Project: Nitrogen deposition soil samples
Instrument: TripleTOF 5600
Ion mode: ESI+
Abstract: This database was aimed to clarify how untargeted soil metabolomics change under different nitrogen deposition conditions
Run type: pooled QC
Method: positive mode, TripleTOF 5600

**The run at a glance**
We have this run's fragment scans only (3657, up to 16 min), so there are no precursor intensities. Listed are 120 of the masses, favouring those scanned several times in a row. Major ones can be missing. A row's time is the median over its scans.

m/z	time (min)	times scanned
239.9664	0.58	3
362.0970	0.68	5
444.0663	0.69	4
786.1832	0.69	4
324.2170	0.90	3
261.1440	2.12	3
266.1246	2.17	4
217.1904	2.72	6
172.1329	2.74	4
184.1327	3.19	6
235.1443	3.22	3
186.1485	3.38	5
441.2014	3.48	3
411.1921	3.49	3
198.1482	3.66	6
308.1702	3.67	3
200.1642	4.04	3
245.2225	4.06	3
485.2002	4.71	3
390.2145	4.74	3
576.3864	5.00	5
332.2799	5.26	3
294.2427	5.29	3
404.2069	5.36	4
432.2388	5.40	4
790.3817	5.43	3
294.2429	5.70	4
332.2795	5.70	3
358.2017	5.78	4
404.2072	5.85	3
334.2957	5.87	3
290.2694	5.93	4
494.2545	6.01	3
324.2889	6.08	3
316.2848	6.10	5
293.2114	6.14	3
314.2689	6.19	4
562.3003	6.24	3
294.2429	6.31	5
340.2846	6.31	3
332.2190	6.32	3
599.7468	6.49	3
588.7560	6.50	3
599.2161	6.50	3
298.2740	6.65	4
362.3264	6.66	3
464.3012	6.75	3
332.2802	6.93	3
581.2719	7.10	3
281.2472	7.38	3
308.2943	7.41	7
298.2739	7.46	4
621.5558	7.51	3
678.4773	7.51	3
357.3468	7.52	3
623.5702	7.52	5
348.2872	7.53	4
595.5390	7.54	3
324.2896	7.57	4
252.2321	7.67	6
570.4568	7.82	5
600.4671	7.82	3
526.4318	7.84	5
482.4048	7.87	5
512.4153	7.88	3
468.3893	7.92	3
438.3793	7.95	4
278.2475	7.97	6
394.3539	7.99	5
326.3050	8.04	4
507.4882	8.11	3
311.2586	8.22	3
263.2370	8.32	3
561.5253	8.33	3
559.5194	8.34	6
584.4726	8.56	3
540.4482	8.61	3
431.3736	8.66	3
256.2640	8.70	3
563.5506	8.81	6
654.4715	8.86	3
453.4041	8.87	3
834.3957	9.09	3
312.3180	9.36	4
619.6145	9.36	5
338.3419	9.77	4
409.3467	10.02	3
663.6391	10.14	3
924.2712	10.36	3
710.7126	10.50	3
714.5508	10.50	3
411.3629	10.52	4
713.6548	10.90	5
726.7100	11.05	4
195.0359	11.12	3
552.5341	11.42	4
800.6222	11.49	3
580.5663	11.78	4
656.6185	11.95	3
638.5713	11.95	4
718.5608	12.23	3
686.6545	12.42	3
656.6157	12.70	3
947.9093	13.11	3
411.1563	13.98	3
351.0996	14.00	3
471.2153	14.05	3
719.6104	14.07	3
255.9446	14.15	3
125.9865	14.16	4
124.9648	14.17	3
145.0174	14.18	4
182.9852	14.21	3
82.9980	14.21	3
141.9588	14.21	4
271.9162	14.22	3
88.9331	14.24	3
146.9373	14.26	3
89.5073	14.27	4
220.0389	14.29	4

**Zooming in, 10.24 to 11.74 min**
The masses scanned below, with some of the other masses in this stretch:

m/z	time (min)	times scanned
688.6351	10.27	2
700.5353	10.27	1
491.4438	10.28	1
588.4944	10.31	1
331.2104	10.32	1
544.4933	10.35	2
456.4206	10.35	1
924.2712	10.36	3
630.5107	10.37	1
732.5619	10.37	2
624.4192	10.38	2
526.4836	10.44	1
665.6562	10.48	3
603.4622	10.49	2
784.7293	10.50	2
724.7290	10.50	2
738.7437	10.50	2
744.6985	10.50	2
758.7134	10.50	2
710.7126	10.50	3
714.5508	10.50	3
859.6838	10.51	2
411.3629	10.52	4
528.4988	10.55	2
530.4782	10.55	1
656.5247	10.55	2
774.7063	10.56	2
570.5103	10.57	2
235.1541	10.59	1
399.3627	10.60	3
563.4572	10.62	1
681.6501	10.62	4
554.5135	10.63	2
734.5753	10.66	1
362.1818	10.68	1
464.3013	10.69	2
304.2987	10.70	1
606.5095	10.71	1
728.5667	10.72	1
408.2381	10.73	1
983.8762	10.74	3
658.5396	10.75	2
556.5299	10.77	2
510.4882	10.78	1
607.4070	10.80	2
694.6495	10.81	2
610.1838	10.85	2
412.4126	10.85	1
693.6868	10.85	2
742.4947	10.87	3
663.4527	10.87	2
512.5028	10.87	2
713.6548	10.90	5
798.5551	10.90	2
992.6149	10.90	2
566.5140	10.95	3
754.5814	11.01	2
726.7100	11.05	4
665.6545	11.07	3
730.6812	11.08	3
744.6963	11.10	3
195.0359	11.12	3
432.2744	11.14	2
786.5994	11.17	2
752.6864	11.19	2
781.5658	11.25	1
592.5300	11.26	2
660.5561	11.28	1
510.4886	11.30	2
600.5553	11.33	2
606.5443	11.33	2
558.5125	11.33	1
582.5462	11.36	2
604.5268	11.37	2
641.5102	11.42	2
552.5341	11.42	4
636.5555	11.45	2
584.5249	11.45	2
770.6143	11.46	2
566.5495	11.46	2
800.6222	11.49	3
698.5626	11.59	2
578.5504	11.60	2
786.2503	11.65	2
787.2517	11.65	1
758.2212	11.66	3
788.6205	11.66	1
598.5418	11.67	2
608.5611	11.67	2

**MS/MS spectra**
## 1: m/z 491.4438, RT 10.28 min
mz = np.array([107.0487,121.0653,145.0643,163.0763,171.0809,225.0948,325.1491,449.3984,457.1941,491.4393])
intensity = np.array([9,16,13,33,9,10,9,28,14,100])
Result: Precursor loses C3H6 to 449.3984. Small ions: 121.0653 C8H9O+.

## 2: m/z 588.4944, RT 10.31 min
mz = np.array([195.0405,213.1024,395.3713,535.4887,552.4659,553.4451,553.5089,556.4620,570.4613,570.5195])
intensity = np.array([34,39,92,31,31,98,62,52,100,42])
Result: Unknown.

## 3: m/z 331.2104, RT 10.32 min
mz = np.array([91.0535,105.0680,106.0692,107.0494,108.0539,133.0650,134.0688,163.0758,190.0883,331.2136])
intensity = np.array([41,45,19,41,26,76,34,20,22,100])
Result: Unknown.

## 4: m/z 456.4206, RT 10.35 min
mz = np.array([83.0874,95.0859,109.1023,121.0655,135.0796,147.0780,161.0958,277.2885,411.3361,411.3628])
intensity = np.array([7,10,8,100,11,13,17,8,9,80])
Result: The ion is C31H54NO+.
Assigned peaks: 411.3628 C29H47O+ (C2H7N lost); 277.2885 C20H37+ (C11H17NO lost); 161.0958 C11H13O+; 135.0796 C9H11O+; 121.0655 C8H9O+; 109.1023 C8H13+; 95.0859 C7H11+

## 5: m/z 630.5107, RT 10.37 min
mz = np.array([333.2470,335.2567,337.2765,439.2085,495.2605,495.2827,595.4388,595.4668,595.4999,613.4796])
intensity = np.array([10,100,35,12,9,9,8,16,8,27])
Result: The ion is C39H68NO5+. Likely class: Glycerolipids. A better scan would help confirm this.
Assigned peaks: 613.4796 C39H65O5+ (NH3 lost); 337.2765 C24H35N+•; 335.2567 C21H35O3+

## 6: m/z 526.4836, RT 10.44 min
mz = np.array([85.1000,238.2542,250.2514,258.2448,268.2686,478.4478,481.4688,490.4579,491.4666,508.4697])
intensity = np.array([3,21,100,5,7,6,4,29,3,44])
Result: The ion is C32H64NO4+.
Assigned peaks: 508.4697 C32H62NO3+ (H2O lost); 258.2448 C15H32NO2+; 250.2514 C17H32N+; 238.2542 C16H32N+

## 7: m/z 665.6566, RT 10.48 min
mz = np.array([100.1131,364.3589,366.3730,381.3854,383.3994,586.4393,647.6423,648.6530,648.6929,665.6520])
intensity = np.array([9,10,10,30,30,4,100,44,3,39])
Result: Ion C42H85N2O3+, likely [M+H]+ of C42H84N2O3; structure open. Likely class: Fatty Acyls.
Chance of each structure for C42H84N2O3 [M+H]+: CCCCCCCCCCCCCCCCCC(=O)NCCCCCCNC(=O)CCCCCCCCCCC(O)CCCCCC (in silico): 19%; none of these: 81%
Assigned peaks: 665.6520 precursor; 647.6423 C42H83N2O2+ (H2O lost); 383.3994 C24H51N2O+; 381.3854 C24H49N2O+; 366.3730 C24H48NO+; 364.3589 C24H46NO+; 100.1131 C6H14N+

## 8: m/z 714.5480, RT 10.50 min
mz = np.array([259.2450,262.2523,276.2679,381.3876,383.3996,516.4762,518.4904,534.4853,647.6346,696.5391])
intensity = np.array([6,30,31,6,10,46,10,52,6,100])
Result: Ion C40H76NO9+, likely [M+H]+ of C40H75NO9; structure open. Likely class: Sphingolipids.
Assigned peaks: 696.5391 C40H74NO8+ (H2O lost); 534.4853 C34H64NO3+ (C6H12O6 lost); 518.4904 C34H64NO2+ (C6H12O7 lost); 516.4762 C34H62NO2+ (C6H14O7 lost); 276.2679 C19H34N+; 262.2523 C18H32N+

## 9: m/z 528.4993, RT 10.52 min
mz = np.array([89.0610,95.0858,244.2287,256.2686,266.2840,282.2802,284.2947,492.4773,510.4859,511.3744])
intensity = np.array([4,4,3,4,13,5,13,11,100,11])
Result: Ion C32H66NO4+, likely [M+H]+ of C32H65NO4; structure open. Likely class: Sphingolipids.
Assigned peaks: 510.4859 C32H64NO3+ (H2O lost); 492.4773 C32H62NO2+ (2 H2O lost); 284.2947 C18H38NO+; 282.2802 C18H36NO+; 266.2840 C18H36N+

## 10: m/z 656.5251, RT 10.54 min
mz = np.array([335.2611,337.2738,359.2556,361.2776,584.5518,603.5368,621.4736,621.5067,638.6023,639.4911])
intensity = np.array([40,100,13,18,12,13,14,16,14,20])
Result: The ion is C41H70NO5+. Likely class: Glycerolipids.
Assigned peaks: 337.2738 C21H37O3+; 335.2611 C24H33N+•

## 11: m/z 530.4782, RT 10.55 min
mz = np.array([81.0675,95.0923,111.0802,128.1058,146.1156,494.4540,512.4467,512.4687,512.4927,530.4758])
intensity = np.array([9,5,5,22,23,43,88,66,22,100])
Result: Probably Cer 31:0;O4, C31H63NO5, as [M+H]+.
Assigned peaks: 530.4758 precursor; 512.4687 C31H62NO4+ (H2O lost); 494.4540 C31H60NO3+ (2 H2O lost); 111.0802 C7H11O+

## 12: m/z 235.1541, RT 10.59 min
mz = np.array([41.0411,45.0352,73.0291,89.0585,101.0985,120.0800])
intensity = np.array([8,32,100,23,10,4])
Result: Ion C11H23O5+, likely [M+H]+ of C11H22O5; structure open. Likely class: Carboxylic acids and derivatives.
Chance of each structure for C11H22O5 [M+H]+: 2-[2-(2-butoxyethoxy)ethoxy]ethyl formate, CCCCOCCOCCOCCOC=O: 20%; none of these: 80%
Assigned peaks: 73.0291 C3H5O2+ (C8H18O3 lost)

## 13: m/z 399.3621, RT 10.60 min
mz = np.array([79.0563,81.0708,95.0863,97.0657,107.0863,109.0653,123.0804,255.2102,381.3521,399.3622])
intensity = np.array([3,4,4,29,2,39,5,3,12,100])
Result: The ion is C28H47O+. Likely class: Steroids and steroid derivatives.
Assigned peaks: 399.3622 precursor; 381.3521 C28H45+ (H2O lost); 255.2102 C19H27+ (C9H20O lost); 123.0804 C8H11O+; 109.0653 C7H9O+; 107.0863 C8H11+; 97.0657 C6H9O+; 95.0863 C7H11+; 81.0708 C6H9+

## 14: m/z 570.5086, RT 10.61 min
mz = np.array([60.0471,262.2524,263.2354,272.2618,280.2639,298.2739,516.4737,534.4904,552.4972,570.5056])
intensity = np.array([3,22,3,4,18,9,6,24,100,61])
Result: The ion is C34H68NO5+. Likely class: Sphingolipids.
Assigned peaks: 570.5056 precursor; 552.4972 C34H66NO4+ (H2O lost); 534.4904 C34H64NO3+ (2 H2O lost); 298.2739 C18H36NO2+; 280.2639 C18H34NO+; 262.2524 C18H32N+

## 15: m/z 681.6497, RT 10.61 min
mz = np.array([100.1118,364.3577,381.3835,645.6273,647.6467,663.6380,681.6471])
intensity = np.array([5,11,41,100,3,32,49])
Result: Ion C42H85N2O4+, likely [M+H]+ of C42H84N2O4; structure open. Likely class: Fatty Acyls.
Chance of each structure for C42H84N2O4 [M+H]+: CCCCCCC(O)CCCCCCCCCCC(=O)NCCCCCCNC(=O)CCCCCCCCCCC(O)CCCCCC: 46%; CCCCCCCCC(O)CCCCCCCCC(=O)NCCCCCCNC(=O)CCCCCCCCC(O)CCCCCCCC: 5%; none of these: 49%
Assigned peaks: 681.6471 precursor; 663.6380 C42H83N2O3+ (H2O lost); 645.6273 C42H81N2O2+ (2 H2O lost); 381.3835 C24H49N2O+; 364.3577 C24H46NO+; 100.1118 C6H14N+

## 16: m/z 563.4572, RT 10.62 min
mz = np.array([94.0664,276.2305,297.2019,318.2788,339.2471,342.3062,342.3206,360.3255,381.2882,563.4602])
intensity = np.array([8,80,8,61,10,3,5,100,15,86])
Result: Ion C37H59N2O2+, likely [M+H]+ of C37H58N2O2; structure open. Likely class: Benzene and substituted derivatives.
Chance of each structure for C37H58N2O2 [M+H]+: CCCCCCCCCCCC(=O)N(C(=O)Nc1c(C(C)C)cccc1C(C)C)c1c(C(C)C)cccc1C(C)C (in silico): 15%; none of these: 85%
Assigned peaks: 563.4602 precursor; 381.2882 C25H37N2O+ (C12H22O lost); 360.3255 C24H42NO+; 318.2788 C21H36NO+; 276.2305 C18H30NO+

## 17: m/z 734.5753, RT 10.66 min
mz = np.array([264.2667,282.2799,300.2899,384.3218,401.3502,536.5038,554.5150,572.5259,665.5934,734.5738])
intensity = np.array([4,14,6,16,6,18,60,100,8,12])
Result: Ion C40H80NO10+, likely [M+H]+ of C40H79NO10; structure open. Likely class: Sphingolipids.
Assigned peaks: 734.5738 precursor; 572.5259 C34H70NO5+ (C6H10O5 lost); 554.5150 C34H68NO4+ (C6H12O6 lost); 536.5038 C34H66NO3+ (C6H14O7 lost); 300.2899 C18H38NO2+; 282.2799 C18H36NO+

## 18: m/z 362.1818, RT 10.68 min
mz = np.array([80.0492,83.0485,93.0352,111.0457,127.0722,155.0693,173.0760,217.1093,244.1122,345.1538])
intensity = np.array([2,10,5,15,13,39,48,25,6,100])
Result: The ion is C16H28NO8+. Likely class: Carboxylic acids and derivatives.
Assigned peaks: 345.1538 C16H25O8+ (NH3 lost); 217.1093 C13H15NO2+•; 155.0693 C8H11O3+; 83.0485 C5H7O+

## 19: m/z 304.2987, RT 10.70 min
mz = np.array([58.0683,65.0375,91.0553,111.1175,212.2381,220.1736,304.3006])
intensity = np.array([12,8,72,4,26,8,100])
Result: [M]+ of C21H38N: Benzododecinium, CCCCCCCCCCCC[N+](C)(C)Cc1ccccc1, or an isomer much like it. Likely class: Benzene and substituted derivatives.
Chance of each structure for C21H38N [M]+: Benzododecinium, CCCCCCCCCCCC[N+](C)(C)Cc1ccccc1: 48%; none of these: 52%
Assigned peaks: 304.3006 precursor; 212.2381 C14H30N+ (C7H8 lost); 111.1175 C8H15+ (C13H23N lost); 91.0553 C7H7+; 65.0375 C5H5+

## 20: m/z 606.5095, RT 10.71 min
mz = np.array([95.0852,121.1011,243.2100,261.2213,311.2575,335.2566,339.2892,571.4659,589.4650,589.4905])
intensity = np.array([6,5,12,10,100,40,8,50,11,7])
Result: Ion C37H68NO5+, likely [M+NH4]+ of C37H64O5; structure open. Likely class: Glycerolipids.
Assigned peaks: 339.2892 C21H39O3+; 335.2566 C21H35O3+; 311.2575 C19H35O3+; 261.2213 C18H29O+; 243.2100 C18H27+; 121.1011 C9H13+; 95.0852 C7H11+

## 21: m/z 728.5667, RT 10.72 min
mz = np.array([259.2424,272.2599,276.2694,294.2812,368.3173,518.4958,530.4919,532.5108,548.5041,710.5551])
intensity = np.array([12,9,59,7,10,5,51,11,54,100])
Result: Ion C41H78NO9+, likely [M+H]+ of C41H77NO9; structure open. Likely class: Sphingolipids.
Assigned peaks: 710.5551 C41H76NO8+ (H2O lost); 548.5041 C35H66NO3+ (C6H12O6 lost); 532.5108 C35H66NO2+ (C6H12O7 lost); 530.4919 C35H64NO2+ (C6H14O7 lost); 518.4958 C34H64NO2+; 368.3173 C22H42NO3+; 294.2812 C19H36NO+; 276.2694 C19H34N+; 272.2599 C16H34NO2+; 259.2424 C19H31+

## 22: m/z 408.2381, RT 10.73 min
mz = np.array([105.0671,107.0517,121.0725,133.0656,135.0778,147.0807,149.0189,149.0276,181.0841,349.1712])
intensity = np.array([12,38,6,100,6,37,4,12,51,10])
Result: The ion is C22H34NO6+. Another ion of the same compound would help confirm this.
Assigned peaks: 147.0807 C10H11O+; 133.0656 C9H9O+

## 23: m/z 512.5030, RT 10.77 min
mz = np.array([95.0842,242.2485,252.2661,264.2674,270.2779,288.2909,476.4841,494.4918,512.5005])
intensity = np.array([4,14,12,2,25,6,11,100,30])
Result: Ion C32H66NO3+, likely [M+H]+ of C32H65NO3; structure open. Likely class: Sphingolipids.
Assigned peaks: 512.5005 precursor; 494.4918 C32H64NO2+ (H2O lost); 476.4841 C32H62NO+ (2 H2O lost); 288.2909 C17H38NO2+; 270.2779 C17H36NO+; 242.2485 C15H32NO+

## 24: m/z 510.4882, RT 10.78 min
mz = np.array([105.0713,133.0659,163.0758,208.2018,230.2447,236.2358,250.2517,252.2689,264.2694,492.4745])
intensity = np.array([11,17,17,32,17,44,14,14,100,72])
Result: [M+H]+ of Cer 32:1;O2, C32H63NO3 (rule-based lipid annotation).
Assigned peaks: 492.4745 C32H62NO2+ (H2O lost); 264.2694 C18H34N+; 252.2689 C17H34N+; 250.2517 C17H32N+; 236.2358 C16H30N+; 133.0659 C9H9O+

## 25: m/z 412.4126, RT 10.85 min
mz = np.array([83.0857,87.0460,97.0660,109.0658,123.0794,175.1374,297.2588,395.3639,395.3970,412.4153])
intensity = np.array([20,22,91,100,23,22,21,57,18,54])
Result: Small ions: 109.0658 C7H9O+, 97.0660 C6H9O+, 83.0857 C6H11+.

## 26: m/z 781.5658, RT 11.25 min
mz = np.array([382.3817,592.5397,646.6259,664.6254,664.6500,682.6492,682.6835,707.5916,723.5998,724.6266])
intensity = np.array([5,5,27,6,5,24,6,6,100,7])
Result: Best ion formula, uncertain: C40H82N2O10P+. Another ion of the same compound would help confirm this.

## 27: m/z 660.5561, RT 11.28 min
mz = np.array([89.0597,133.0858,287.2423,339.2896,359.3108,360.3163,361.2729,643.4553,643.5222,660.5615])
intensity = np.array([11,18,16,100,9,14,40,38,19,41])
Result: Ion C41H74NO5+, likely [M+NH4]+ of C41H70O5; structure open. Likely class: Glycerolipids.
Assigned peaks: 660.5615 precursor; 361.2729 C23H37O3+; 339.2896 C21H39O3+

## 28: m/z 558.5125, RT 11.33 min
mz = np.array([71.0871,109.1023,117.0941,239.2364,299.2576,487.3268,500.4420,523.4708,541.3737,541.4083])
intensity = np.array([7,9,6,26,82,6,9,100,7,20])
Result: Best ion formula, uncertain: C33H68NO5+.
Assigned peaks: 523.4708 C33H63O4+ (H2O + NH3 lost); 299.2576 C18H35O3+; 239.2364 C16H31O+; 109.1023 C8H13+

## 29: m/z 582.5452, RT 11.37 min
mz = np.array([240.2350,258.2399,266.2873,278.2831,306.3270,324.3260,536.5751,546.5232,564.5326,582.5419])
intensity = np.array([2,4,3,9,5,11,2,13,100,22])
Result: The ion is C36H72NO4+.
Assigned peaks: 582.5419 precursor; 564.5326 C36H70NO3+ (H2O lost); 546.5232 C36H68NO2+ (2 H2O lost); 324.3260 C21H42NO+; 278.2831 C19H36N+

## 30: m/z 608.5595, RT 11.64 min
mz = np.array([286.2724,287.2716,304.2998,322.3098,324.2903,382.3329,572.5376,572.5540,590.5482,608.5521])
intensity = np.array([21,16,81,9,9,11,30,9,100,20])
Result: The ion is C38H74NO4+.
Assigned peaks: 590.5482 C38H72NO3+ (H2O lost); 572.5376 C38H70NO2+ (2 H2O lost); 382.3329 C23H44NO3+; 324.2903 C20H38NO2+; 322.3098 C21H40NO+; 304.2998 C21H38N+; 287.2716 C21H35+; 286.2724 C17H36NO2+

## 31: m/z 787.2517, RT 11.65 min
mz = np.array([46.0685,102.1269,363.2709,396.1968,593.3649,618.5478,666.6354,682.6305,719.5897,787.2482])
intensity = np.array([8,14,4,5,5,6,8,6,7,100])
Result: Small ions: 102.1269 C6H16N+.

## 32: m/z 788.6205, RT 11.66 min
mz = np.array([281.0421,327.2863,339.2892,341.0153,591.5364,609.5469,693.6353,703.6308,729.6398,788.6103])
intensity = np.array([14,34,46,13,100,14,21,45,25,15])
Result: Level 4: C44H86NO10+.
Assigned peaks: 609.5469 C38H73O5+ (C6H13NO5 lost); 591.5364 C38H71O4+ (C6H15NO6 lost); 339.2892 C21H39O3+

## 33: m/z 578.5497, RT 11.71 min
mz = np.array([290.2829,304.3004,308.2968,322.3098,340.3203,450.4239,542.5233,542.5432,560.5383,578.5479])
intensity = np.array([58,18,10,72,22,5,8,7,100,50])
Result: Ion C37H72NO3+, likely [M+H]+ of C37H71NO3; structure open.
Assigned peaks: 578.5479 precursor; 560.5383 C37H70NO2+ (H2O lost); 340.3203 C21H42NO2+; 322.3098 C21H40NO+; 308.2968 C20H38NO+; 304.3004 C21H38N+; 290.2829 C20H36N+

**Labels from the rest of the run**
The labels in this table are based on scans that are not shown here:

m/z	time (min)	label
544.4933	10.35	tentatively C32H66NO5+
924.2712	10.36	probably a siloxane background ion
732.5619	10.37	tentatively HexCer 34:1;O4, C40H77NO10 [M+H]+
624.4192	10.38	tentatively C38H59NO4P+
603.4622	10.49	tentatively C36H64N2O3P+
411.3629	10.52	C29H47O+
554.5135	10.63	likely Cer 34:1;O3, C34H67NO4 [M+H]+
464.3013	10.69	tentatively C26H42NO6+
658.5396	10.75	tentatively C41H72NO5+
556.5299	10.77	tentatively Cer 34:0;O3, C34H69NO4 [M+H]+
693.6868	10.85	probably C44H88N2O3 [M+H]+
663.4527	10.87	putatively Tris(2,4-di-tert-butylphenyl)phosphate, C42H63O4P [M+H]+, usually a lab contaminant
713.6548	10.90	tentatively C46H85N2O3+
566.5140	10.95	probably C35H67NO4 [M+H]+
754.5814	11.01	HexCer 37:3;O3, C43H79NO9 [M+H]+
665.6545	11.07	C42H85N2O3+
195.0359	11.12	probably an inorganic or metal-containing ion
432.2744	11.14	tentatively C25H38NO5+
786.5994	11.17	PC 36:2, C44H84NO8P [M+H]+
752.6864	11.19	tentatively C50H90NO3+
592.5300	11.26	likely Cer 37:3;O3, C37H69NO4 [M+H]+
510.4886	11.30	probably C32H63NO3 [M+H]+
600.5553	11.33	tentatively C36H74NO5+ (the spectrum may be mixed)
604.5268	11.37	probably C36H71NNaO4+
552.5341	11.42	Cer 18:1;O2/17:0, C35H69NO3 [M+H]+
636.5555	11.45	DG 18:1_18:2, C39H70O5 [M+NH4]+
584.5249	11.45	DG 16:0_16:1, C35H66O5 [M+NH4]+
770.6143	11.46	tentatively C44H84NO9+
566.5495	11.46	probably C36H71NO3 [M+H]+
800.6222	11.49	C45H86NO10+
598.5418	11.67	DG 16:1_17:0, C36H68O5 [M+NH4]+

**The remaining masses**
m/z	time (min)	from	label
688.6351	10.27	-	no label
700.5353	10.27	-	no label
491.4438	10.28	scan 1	no label
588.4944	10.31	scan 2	no label
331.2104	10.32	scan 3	no label
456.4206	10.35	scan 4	C31H54NO+
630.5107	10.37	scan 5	probably C39H68NO5+
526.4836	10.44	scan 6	C32H64NO4+
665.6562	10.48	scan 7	probably C42H84N2O3 [M+H]+
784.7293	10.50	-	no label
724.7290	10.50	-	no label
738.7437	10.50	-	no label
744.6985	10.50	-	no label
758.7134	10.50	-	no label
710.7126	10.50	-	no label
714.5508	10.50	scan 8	probably C40H75NO9 [M+H]+
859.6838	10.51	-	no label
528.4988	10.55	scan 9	probably C32H65NO4 [M+H]+
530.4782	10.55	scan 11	likely Cer 31:0;O4, C31H63NO5 [M+H]+
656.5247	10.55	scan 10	C41H70NO5+
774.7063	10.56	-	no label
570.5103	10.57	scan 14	C34H68NO5+
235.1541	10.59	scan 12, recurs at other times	probably C11H22O5 [M+H]+ (perhaps background, or a peak's tail)
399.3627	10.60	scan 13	C28H47O+
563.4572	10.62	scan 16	probably C37H58N2O2 [M+H]+
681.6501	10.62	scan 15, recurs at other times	probably C42H84N2O4 [M+H]+ (perhaps background, or a peak's tail)
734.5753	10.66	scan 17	probably C40H79NO10 [M+H]+
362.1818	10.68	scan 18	C16H28NO8+
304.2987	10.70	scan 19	Benzododecinium or an isomer, C21H38N [M]+, usually a lab contaminant
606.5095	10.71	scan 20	probably C37H64O5 [M+NH4]+
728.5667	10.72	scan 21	probably C41H77NO9 [M+H]+
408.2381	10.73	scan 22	probably C22H34NO6+
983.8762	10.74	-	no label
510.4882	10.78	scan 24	Cer 32:1;O2, C32H63NO3 [M+H]+
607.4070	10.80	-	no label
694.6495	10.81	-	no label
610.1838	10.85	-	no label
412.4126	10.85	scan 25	no label
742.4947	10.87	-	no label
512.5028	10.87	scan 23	probably C32H65NO3 [M+H]+
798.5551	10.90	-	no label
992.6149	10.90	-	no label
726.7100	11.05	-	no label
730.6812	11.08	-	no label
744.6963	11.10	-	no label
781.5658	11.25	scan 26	tentatively C40H82N2O10P+
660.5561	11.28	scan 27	probably C41H70O5 [M+NH4]+
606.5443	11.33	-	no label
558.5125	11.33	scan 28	tentatively C33H68NO5+
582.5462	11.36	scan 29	C36H72NO4+
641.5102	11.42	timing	probably [M+Na]+ of the molecule that gives 636.5555 (DG 18:1_18:2)
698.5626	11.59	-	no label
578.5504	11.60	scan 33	probably C37H71NO3 [M+H]+
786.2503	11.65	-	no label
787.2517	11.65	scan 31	no label
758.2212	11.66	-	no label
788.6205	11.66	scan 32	C44H86NO10+
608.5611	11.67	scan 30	C38H74NO4+

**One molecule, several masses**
- At 11.45 min, 2 masses probably come from one molecule, DG 18:1_18:2 (C39H70O5): 636.5555 [M+NH4]+ and 641.5102 [M+Na]+.